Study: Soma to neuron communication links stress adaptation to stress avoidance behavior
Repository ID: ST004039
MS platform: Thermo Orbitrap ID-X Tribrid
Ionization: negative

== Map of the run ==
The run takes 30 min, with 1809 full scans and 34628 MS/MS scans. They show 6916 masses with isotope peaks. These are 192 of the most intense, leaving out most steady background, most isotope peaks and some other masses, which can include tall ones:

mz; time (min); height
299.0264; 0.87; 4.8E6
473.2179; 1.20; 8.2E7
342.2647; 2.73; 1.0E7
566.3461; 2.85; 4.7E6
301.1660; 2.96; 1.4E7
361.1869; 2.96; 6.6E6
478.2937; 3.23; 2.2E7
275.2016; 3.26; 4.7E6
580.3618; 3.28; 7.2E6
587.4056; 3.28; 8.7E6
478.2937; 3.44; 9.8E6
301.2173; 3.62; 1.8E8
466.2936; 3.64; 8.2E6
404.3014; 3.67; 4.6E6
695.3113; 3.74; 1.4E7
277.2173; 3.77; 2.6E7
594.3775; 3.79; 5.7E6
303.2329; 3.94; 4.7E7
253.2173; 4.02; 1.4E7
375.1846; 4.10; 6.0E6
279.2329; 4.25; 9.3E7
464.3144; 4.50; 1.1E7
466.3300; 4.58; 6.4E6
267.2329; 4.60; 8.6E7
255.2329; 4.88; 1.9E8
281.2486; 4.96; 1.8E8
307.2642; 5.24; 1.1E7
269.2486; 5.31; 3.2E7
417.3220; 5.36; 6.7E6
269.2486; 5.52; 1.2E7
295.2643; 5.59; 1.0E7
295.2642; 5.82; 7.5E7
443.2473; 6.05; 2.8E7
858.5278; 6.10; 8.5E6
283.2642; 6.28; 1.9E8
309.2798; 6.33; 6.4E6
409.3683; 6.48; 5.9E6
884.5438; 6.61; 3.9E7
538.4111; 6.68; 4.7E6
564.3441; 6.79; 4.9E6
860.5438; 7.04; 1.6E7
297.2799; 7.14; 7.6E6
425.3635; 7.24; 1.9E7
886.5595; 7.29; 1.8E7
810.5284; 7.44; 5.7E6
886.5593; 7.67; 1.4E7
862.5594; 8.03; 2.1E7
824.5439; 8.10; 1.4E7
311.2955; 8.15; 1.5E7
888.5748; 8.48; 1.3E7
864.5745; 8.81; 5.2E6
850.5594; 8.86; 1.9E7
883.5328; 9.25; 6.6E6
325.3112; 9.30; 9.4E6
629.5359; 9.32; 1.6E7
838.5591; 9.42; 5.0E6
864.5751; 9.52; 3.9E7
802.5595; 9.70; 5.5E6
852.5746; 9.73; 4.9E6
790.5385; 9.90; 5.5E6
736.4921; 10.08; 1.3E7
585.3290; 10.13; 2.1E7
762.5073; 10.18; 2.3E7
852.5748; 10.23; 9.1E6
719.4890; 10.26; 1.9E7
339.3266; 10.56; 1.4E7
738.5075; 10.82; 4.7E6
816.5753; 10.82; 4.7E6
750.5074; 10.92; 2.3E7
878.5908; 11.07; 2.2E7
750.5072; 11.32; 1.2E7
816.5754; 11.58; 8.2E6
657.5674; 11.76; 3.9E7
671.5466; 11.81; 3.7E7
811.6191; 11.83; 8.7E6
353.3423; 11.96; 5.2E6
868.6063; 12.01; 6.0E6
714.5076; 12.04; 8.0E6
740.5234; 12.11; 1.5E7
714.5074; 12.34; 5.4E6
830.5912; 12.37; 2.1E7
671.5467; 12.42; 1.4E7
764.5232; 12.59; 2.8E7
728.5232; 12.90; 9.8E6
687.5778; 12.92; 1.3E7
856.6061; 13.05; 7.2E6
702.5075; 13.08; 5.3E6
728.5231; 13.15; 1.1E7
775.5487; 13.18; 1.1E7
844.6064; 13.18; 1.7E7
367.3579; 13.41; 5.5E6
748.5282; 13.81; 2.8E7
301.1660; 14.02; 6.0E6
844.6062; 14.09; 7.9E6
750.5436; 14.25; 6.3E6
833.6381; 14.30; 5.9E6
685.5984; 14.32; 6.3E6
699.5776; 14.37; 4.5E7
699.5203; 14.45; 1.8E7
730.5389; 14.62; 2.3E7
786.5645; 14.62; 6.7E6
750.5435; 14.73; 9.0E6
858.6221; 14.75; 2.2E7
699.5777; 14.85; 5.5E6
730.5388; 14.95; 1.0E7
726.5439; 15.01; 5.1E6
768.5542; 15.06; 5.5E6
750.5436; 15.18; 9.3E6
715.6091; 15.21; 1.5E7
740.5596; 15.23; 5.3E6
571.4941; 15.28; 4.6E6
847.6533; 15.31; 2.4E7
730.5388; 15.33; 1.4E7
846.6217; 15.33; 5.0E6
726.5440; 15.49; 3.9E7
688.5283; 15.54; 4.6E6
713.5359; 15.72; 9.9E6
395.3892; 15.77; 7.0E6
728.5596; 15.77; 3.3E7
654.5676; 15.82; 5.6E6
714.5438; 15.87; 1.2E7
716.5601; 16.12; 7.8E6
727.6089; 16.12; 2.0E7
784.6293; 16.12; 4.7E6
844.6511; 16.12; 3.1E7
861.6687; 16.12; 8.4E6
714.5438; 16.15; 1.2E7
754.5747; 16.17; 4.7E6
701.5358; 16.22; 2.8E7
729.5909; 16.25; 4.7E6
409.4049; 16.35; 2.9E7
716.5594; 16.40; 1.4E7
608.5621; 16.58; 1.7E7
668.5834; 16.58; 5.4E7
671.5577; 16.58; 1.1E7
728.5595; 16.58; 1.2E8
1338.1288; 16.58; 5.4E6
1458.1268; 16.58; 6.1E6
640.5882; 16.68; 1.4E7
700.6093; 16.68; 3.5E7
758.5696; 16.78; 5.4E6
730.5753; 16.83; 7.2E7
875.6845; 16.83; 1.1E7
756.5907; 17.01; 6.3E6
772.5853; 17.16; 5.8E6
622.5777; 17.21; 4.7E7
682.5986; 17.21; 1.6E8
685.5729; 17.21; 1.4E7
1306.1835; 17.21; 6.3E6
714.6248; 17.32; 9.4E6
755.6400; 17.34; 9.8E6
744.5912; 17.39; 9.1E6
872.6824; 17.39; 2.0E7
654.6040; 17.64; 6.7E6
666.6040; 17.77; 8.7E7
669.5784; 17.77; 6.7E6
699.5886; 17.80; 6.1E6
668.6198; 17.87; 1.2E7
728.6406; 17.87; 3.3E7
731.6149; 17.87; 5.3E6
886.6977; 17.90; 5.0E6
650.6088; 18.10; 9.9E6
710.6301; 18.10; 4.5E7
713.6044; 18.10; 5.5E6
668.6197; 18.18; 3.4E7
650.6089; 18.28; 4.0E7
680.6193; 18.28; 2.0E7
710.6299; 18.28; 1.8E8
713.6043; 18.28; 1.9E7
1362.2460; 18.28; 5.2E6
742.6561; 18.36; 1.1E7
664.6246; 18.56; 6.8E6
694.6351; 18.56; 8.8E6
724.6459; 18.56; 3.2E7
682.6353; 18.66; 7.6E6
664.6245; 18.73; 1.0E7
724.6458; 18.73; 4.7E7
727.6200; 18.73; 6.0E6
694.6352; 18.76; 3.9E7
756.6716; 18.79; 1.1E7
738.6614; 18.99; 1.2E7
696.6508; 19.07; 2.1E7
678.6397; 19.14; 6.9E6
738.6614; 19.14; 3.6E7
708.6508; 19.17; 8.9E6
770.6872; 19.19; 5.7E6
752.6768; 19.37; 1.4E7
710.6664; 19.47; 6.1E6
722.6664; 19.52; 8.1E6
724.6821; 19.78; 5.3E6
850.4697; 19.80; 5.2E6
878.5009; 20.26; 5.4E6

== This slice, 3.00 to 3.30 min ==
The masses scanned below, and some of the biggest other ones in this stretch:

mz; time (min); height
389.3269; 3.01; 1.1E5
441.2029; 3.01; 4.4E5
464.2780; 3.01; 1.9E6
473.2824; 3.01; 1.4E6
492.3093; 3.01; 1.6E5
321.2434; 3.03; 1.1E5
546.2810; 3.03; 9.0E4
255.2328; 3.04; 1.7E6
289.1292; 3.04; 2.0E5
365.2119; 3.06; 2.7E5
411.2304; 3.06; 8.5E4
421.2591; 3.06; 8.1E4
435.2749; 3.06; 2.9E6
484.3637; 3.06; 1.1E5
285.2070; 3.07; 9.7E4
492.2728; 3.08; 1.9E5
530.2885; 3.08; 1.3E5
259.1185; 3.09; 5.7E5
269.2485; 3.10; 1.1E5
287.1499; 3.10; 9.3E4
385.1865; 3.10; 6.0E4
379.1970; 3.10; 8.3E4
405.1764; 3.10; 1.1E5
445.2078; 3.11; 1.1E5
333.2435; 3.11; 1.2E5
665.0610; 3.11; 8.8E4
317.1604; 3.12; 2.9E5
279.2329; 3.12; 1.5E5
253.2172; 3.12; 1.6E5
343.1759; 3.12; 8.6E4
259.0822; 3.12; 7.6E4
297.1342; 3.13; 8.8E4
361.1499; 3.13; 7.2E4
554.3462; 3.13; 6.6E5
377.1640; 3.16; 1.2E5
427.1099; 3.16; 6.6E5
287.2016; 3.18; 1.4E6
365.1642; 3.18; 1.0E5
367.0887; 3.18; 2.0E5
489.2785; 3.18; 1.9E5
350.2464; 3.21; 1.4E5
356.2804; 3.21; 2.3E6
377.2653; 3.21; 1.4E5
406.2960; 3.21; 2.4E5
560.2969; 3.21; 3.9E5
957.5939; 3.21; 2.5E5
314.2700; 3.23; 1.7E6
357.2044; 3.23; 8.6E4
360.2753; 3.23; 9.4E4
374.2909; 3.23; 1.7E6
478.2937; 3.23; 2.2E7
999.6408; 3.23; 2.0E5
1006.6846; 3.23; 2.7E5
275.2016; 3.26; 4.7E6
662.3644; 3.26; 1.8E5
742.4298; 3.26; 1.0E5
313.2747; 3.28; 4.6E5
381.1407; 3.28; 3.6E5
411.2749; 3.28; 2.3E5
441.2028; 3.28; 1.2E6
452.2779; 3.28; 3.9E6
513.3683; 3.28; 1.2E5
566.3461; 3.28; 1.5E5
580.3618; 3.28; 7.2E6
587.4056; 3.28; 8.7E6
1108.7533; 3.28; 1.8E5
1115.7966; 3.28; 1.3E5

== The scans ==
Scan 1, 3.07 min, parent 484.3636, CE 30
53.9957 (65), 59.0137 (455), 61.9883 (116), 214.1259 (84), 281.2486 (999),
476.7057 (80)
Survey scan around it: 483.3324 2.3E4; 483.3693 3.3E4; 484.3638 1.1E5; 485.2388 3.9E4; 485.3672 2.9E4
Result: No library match. Tentative formulas, best first: C27H50NO6- 0.90. Assuming C27H50NO6-: fragment formulas: 281.2486 C18H33O2-, 59.0137 C2H3O2-.

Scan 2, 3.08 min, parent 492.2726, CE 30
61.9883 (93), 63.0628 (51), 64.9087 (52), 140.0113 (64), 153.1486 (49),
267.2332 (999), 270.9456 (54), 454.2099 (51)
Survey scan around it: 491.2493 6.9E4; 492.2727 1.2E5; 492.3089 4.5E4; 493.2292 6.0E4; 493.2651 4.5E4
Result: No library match. Tentative formulas, best first: C23H43NO8P- 0.67. The first would be C23H44NO8P as [M-H]-. Assuming C23H43NO8P-: fragments: 267.2332 C17H31O2-, 140.0113 C2H7NO4P-.

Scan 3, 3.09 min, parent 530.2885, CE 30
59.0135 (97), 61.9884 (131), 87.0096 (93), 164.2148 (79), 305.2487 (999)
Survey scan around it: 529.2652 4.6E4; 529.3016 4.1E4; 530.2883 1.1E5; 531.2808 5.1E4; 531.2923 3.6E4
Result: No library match. Tentative formulas, best first: C26H45NO8P- 0.86. Assuming C26H45NO8P-: assigned product ions: 305.2487 C20H33O2-, 87.0096 C3H3O3-, 59.0135 C2H3O2-.

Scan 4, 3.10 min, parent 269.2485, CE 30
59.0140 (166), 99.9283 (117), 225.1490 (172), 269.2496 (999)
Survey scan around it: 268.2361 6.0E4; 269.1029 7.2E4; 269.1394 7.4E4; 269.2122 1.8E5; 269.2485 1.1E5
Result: Composition C17H33O2-; not identified further. This scan alone may not settle the call. The spectrum may be mixed.

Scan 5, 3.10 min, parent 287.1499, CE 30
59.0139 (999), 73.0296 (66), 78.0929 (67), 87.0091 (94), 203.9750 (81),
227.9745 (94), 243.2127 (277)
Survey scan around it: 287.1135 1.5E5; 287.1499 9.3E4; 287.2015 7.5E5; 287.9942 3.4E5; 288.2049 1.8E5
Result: Ion formula probably C14H23O6-. Confidence 0.62. The spectrum may be mixed.
Annotated peaks:
  m/z 59.0139 C2H3O2-
  m/z 73.0296 C3H5O2-
  m/z 87.0091 C3H3O3-

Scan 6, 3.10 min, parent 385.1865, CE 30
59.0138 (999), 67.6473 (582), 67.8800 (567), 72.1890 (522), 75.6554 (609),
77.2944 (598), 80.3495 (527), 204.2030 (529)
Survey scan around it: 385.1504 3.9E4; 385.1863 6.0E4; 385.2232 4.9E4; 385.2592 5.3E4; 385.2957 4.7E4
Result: Ion formula probably C19H29O8-. Much of the strong signal is not assigned to this ion. The spectrum may be mixed.

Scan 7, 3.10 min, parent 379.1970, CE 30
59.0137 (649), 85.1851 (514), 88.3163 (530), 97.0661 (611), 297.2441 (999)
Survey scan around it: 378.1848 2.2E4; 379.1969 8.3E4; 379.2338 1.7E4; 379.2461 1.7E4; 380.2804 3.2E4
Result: Composition C17H31O9-; not identified further. This ion alone may not settle the call. Much of the strong signal is not assigned to this ion.

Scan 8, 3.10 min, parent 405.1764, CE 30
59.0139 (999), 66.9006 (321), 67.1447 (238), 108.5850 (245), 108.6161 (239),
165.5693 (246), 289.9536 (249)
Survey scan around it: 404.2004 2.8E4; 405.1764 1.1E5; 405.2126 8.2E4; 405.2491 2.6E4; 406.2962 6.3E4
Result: Ion formula probably C18H29O10-. Much of the strong signal is not assigned to this ion. The spectrum may be mixed.

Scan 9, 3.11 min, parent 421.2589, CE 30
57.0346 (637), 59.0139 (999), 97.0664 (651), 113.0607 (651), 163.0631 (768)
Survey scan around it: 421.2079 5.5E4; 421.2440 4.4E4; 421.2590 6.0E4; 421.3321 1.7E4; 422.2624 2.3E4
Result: Ion formula probably C24H37O6-. Confidence 0.81. The spectrum may be mixed.
Annotated peaks:
  m/z 57.0346 C3H5O-
  m/z 59.0139 C2H3O2-
  m/z 97.0664 C6H9O-
  m/z 113.0607 C6H9O2-

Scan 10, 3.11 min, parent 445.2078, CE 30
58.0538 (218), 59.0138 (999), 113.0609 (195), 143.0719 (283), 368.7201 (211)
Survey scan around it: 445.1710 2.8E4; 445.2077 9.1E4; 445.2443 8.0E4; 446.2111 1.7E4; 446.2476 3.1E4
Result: Ion formula probably C21H33O10-. This scan alone may not settle the call. Confidence 0.72. The spectrum may be mixed.
Annotated peaks:
  m/z 59.0138 C2H3O2-
  m/z 113.0609 C6H9O2-
  m/z 143.0719 C7H11O3-

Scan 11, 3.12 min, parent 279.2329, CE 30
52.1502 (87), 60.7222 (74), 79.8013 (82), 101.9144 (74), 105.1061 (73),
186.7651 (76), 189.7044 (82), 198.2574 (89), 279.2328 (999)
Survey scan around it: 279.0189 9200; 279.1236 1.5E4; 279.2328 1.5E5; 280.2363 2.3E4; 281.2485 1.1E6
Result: Ion formula probably C18H31O2-. This ion alone may not settle the call.

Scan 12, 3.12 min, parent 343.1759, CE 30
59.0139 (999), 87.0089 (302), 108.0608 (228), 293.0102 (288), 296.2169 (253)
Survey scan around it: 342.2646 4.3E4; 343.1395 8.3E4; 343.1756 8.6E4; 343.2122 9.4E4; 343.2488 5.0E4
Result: Composition C17H27O7-; not identified further. Confidence 0.94.
Annotated peaks:
  m/z 59.0139 C2H3O2-
  m/z 87.0089 C3H3O3-

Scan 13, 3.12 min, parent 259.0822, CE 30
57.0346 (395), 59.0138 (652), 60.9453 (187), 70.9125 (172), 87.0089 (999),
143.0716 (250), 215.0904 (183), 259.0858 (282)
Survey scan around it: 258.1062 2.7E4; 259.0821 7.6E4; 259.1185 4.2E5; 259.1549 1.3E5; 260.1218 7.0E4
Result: Composition C11H15O7-; not identified further. Confidence 0.99.
Annotated peaks:
  m/z 57.0346 C3H5O-
  m/z 59.0138 C2H3O2-
  m/z 87.0089 C3H3O3-
  m/z 143.0716 C7H11O3-

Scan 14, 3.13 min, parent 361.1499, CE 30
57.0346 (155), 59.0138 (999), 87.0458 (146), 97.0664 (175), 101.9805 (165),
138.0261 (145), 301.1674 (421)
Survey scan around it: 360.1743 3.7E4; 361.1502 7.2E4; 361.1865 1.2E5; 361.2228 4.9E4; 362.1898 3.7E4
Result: Ion formula probably C16H25O9-. This scan alone may not settle the call. Confidence 0.89. The spectrum may be mixed.
Annotated peaks:
  m/z 57.0346 C3H5O-
  m/z 59.0138 C2H3O2-
  m/z 87.0458 C4H7O2-
  m/z 97.0664 C6H9O-

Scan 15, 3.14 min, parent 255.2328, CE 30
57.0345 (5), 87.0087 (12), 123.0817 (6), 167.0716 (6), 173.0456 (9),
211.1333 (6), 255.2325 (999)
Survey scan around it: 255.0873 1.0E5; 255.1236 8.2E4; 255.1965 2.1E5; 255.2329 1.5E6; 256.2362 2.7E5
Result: Composition C16H31O2-; not identified further. May be an in-source fragment.

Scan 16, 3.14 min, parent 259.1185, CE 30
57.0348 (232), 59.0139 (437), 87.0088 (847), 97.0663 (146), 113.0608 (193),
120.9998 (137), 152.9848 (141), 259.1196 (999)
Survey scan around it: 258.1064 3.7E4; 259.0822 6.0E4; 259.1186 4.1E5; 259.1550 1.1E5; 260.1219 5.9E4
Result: Composition C12H19O6-; not identified further. Confidence 0.99.
Annotated peaks:
  m/z 57.0348 C3H5O-
  m/z 59.0139 C2H3O2-
  m/z 87.0088 C3H3O3-
  m/z 97.0663 C6H9O-
  m/z 113.0608 C6H9O2-
  m/z 259.1196 C12H19O6- precursor

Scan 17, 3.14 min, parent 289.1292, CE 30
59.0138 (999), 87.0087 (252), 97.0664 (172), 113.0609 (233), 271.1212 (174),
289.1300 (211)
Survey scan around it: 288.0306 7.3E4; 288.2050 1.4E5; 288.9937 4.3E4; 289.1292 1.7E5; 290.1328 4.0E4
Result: Ion formula probably C13H21O7-. Confidence 0.77.
Annotated peaks:
  m/z 59.0138 C2H3O2-
  m/z 87.0087 C3H3O3-
  m/z 97.0664 C6H9O-
  m/z 113.0609 C6H9O2-
  m/z 289.1300 C13H21O7- precursor

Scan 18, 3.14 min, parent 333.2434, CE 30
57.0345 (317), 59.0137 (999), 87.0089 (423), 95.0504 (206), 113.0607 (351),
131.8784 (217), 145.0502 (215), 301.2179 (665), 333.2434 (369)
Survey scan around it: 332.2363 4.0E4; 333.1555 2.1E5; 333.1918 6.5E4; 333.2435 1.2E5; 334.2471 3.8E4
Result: Composition C21H33O3-; not identified further. Confidence 0.99.
Annotated peaks:
  m/z 57.0345 C3H5O-
  m/z 59.0137 C2H3O2-
  m/z 87.0089 C3H3O3-
  m/z 95.0504 C6H7O-
  m/z 113.0607 C6H9O2-
  m/z 301.2179 C20H29O2- loss of CH4O
  m/z 333.2434 C21H33O3- precursor

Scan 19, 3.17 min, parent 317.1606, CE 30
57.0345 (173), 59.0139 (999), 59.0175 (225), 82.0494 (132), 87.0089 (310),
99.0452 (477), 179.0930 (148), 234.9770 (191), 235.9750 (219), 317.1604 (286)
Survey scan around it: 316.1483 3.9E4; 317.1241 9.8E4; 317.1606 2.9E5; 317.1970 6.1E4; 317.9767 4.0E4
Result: Composition C15H25O7-; not identified further. Confidence 0.94.
Annotated peaks:
  m/z 57.0345 C3H5O-
  m/z 59.0139 C2H3O2-
  m/z 87.0089 C3H3O3-
  m/z 99.0452 C5H7O2-
  m/z 179.0930 C7H15O5-
  m/z 317.1604 C15H25O7- precursor

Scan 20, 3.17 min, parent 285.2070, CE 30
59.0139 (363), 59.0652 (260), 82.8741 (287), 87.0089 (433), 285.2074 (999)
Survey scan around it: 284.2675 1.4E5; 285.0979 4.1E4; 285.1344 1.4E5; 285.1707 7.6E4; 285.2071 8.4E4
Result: Composition C16H29O4-; not identified further. Confidence 0.97.
Annotated peaks:
  m/z 59.0139 C2H3O2-
  m/z 87.0089 C3H3O3-
  m/z 285.2074 C16H29O4- precursor

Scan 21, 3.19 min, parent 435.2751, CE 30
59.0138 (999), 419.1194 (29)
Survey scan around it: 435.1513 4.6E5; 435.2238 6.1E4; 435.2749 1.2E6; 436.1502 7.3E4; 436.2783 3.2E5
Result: Composition C25H39O6-; not identified further. Confidence 0.94.
Annotated peaks:
  m/z 59.0138 C2H3O2-

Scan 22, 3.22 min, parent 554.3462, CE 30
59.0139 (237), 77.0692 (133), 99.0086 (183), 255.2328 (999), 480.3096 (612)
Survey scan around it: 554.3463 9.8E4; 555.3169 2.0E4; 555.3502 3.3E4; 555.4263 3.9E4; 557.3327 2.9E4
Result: Composition C26H53NO9P-; not identified further. Confidence 0.97. Class: Glycerophospholipids.
Annotated peaks:
  m/z 59.0139 C2H3O2-
  m/z 99.0086 C4H3O3-
  m/z 255.2328 C16H31O2-
  m/z 480.3096 C23H47NO7P- loss of C3H6O2

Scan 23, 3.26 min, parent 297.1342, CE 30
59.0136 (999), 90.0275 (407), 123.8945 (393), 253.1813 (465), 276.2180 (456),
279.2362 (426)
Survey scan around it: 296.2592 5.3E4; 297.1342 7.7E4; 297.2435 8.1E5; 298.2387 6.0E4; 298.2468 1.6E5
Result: Composition C15H21O6-; not identified further. This scan alone may not settle the call. The spectrum may be mixed.

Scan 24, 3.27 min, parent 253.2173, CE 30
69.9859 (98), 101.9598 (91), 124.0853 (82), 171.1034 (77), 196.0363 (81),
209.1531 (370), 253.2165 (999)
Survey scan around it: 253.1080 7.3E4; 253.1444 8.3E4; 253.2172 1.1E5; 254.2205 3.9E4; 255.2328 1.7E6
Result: Composition C16H29O2-; not identified further. This scan alone may not settle the call. The spectrum may be mixed.

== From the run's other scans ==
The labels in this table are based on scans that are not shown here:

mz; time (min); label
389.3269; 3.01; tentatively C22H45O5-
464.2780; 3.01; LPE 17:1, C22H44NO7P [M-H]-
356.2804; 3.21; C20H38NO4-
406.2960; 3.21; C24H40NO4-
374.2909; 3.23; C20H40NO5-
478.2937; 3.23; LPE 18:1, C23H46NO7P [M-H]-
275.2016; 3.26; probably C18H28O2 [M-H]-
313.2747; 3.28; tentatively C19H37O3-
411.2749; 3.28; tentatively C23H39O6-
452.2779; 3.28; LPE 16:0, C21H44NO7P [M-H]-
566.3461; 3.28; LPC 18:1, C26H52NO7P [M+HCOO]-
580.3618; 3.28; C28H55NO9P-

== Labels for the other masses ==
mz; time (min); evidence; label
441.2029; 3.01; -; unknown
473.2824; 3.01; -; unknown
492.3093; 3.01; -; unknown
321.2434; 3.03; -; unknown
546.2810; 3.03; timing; probably [M-H+CH3COONa]- of the molecule that gives 464.2780 (LPE 17:1)
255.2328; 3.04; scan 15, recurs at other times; probably C16H31O2- (perhaps background, or a peak's tail)
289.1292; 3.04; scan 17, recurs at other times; tentatively C13H21O7- (perhaps background, or a peak's tail)
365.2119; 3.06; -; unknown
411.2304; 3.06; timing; probably [M+Cl]- of the molecule that gives 435.2749 (C23H36O4)
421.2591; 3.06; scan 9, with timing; probably [M+HCOO]- of the molecule that gives 435.2749 (C23H36O4)
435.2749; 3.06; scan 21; C25H39O6-, which with 421.2591 and 411.2304 fits [M+CH3COO]- of C23H36O4
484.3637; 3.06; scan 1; unknown
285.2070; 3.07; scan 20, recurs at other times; C16H29O4- (perhaps background, or a peak's tail)
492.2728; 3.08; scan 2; unknown
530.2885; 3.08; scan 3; unknown
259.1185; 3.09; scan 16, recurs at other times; C12H19O6- (perhaps background, or a peak's tail)
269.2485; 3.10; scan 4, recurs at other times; probably C17H33O2- (the spectrum may be mixed) (perhaps background, or a peak's tail)
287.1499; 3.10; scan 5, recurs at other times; tentatively C14H23O6- (the spectrum may be mixed) (perhaps background, or a peak's tail)
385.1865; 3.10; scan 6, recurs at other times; tentatively C19H29O8- (the spectrum may be mixed) (perhaps background, or a peak's tail)
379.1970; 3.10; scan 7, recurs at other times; probably C17H31O9- (the spectrum may be mixed) (perhaps background, or a peak's tail)
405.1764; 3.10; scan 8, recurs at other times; tentatively C18H29O10- (the spectrum may be mixed) (perhaps background, or a peak's tail)
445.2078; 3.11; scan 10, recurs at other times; tentatively C21H33O10- (the spectrum may be mixed) (perhaps background, or a peak's tail)
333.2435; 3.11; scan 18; C21H33O3-
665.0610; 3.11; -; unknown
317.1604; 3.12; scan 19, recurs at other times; C15H25O7- (perhaps background, or a peak's tail)
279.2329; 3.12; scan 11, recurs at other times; tentatively C18H31O2- (perhaps background, or a peak's tail)
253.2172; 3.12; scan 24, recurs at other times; probably C16H29O2- (the spectrum may be mixed) (perhaps background, or a peak's tail)
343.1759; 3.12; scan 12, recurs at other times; C17H27O7- (perhaps background, or a peak's tail)
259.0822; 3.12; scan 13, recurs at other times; C11H15O7- (perhaps background, or a peak's tail)
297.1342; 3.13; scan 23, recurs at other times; probably C15H21O6- (the spectrum may be mixed) (perhaps background, or a peak's tail)
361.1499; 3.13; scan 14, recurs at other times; tentatively C16H25O9- (the spectrum may be mixed) (perhaps background, or a peak's tail)
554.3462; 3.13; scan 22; C26H53NO9P-
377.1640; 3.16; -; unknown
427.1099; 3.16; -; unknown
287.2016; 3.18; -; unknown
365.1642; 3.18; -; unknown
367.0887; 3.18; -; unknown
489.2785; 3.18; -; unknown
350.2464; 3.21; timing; probably [M+Cl]- of the molecule that gives 374.2909 (C18H37NO3)
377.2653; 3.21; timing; probably [M+NO3]- of the molecule that gives 374.2909 (C18H37NO3)
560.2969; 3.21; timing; probably [M-H+CH3COONa]- of the molecule that gives 478.2937 (LPE 18:1)
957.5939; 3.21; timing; probably [2M-H]- of the molecule that gives 478.2937 (LPE 18:1)
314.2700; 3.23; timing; probably [M-H]- of the molecule that gives 374.2909 (C18H37NO3)
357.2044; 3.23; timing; probably [M-H+CH3COONa]- of the molecule that gives 275.2016 (C18H28O2)
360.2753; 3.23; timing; probably [M+HCOO]- of the molecule that gives 374.2909 (C18H37NO3)
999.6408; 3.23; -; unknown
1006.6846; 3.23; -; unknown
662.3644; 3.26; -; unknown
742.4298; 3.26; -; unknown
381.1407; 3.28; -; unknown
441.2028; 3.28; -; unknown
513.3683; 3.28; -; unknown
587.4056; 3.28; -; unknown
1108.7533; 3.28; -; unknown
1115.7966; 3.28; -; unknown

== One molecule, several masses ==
- At 3.01 min, 2 masses probably come from one molecule, LPE 17:1 (C22H44NO7P): 464.2780 [M-H]- and 546.2810 [M-H+CH3COONa]-.
- At 3.06 min, 3 masses probably come from one molecule, C23H36O4: 435.2749 [M+CH3COO]-, 421.2591 [M+HCOO]- and 411.2304 [M+Cl]-.
- At 3.23 min, 3 masses probably come from one molecule, LPE 18:1 (C23H46NO7P): 478.2937 [M-H]-, 560.2969 [M-H+CH3COONa]- and 957.5939 [2M-H]-.
- At 3.23 min, 5 masses probably come from one molecule, C18H37NO3: 374.2909 [M+CH3COO]-, 314.2700 [M-H]-, 360.2753 [M+HCOO]-, 350.2464 [M+Cl]- and 377.2653 [M+NO3]-.
- At 3.26 min, 2 masses probably come from one molecule, C18H28O2: 275.2016 [M-H]- and 357.2044 [M-H+CH3COONa]-.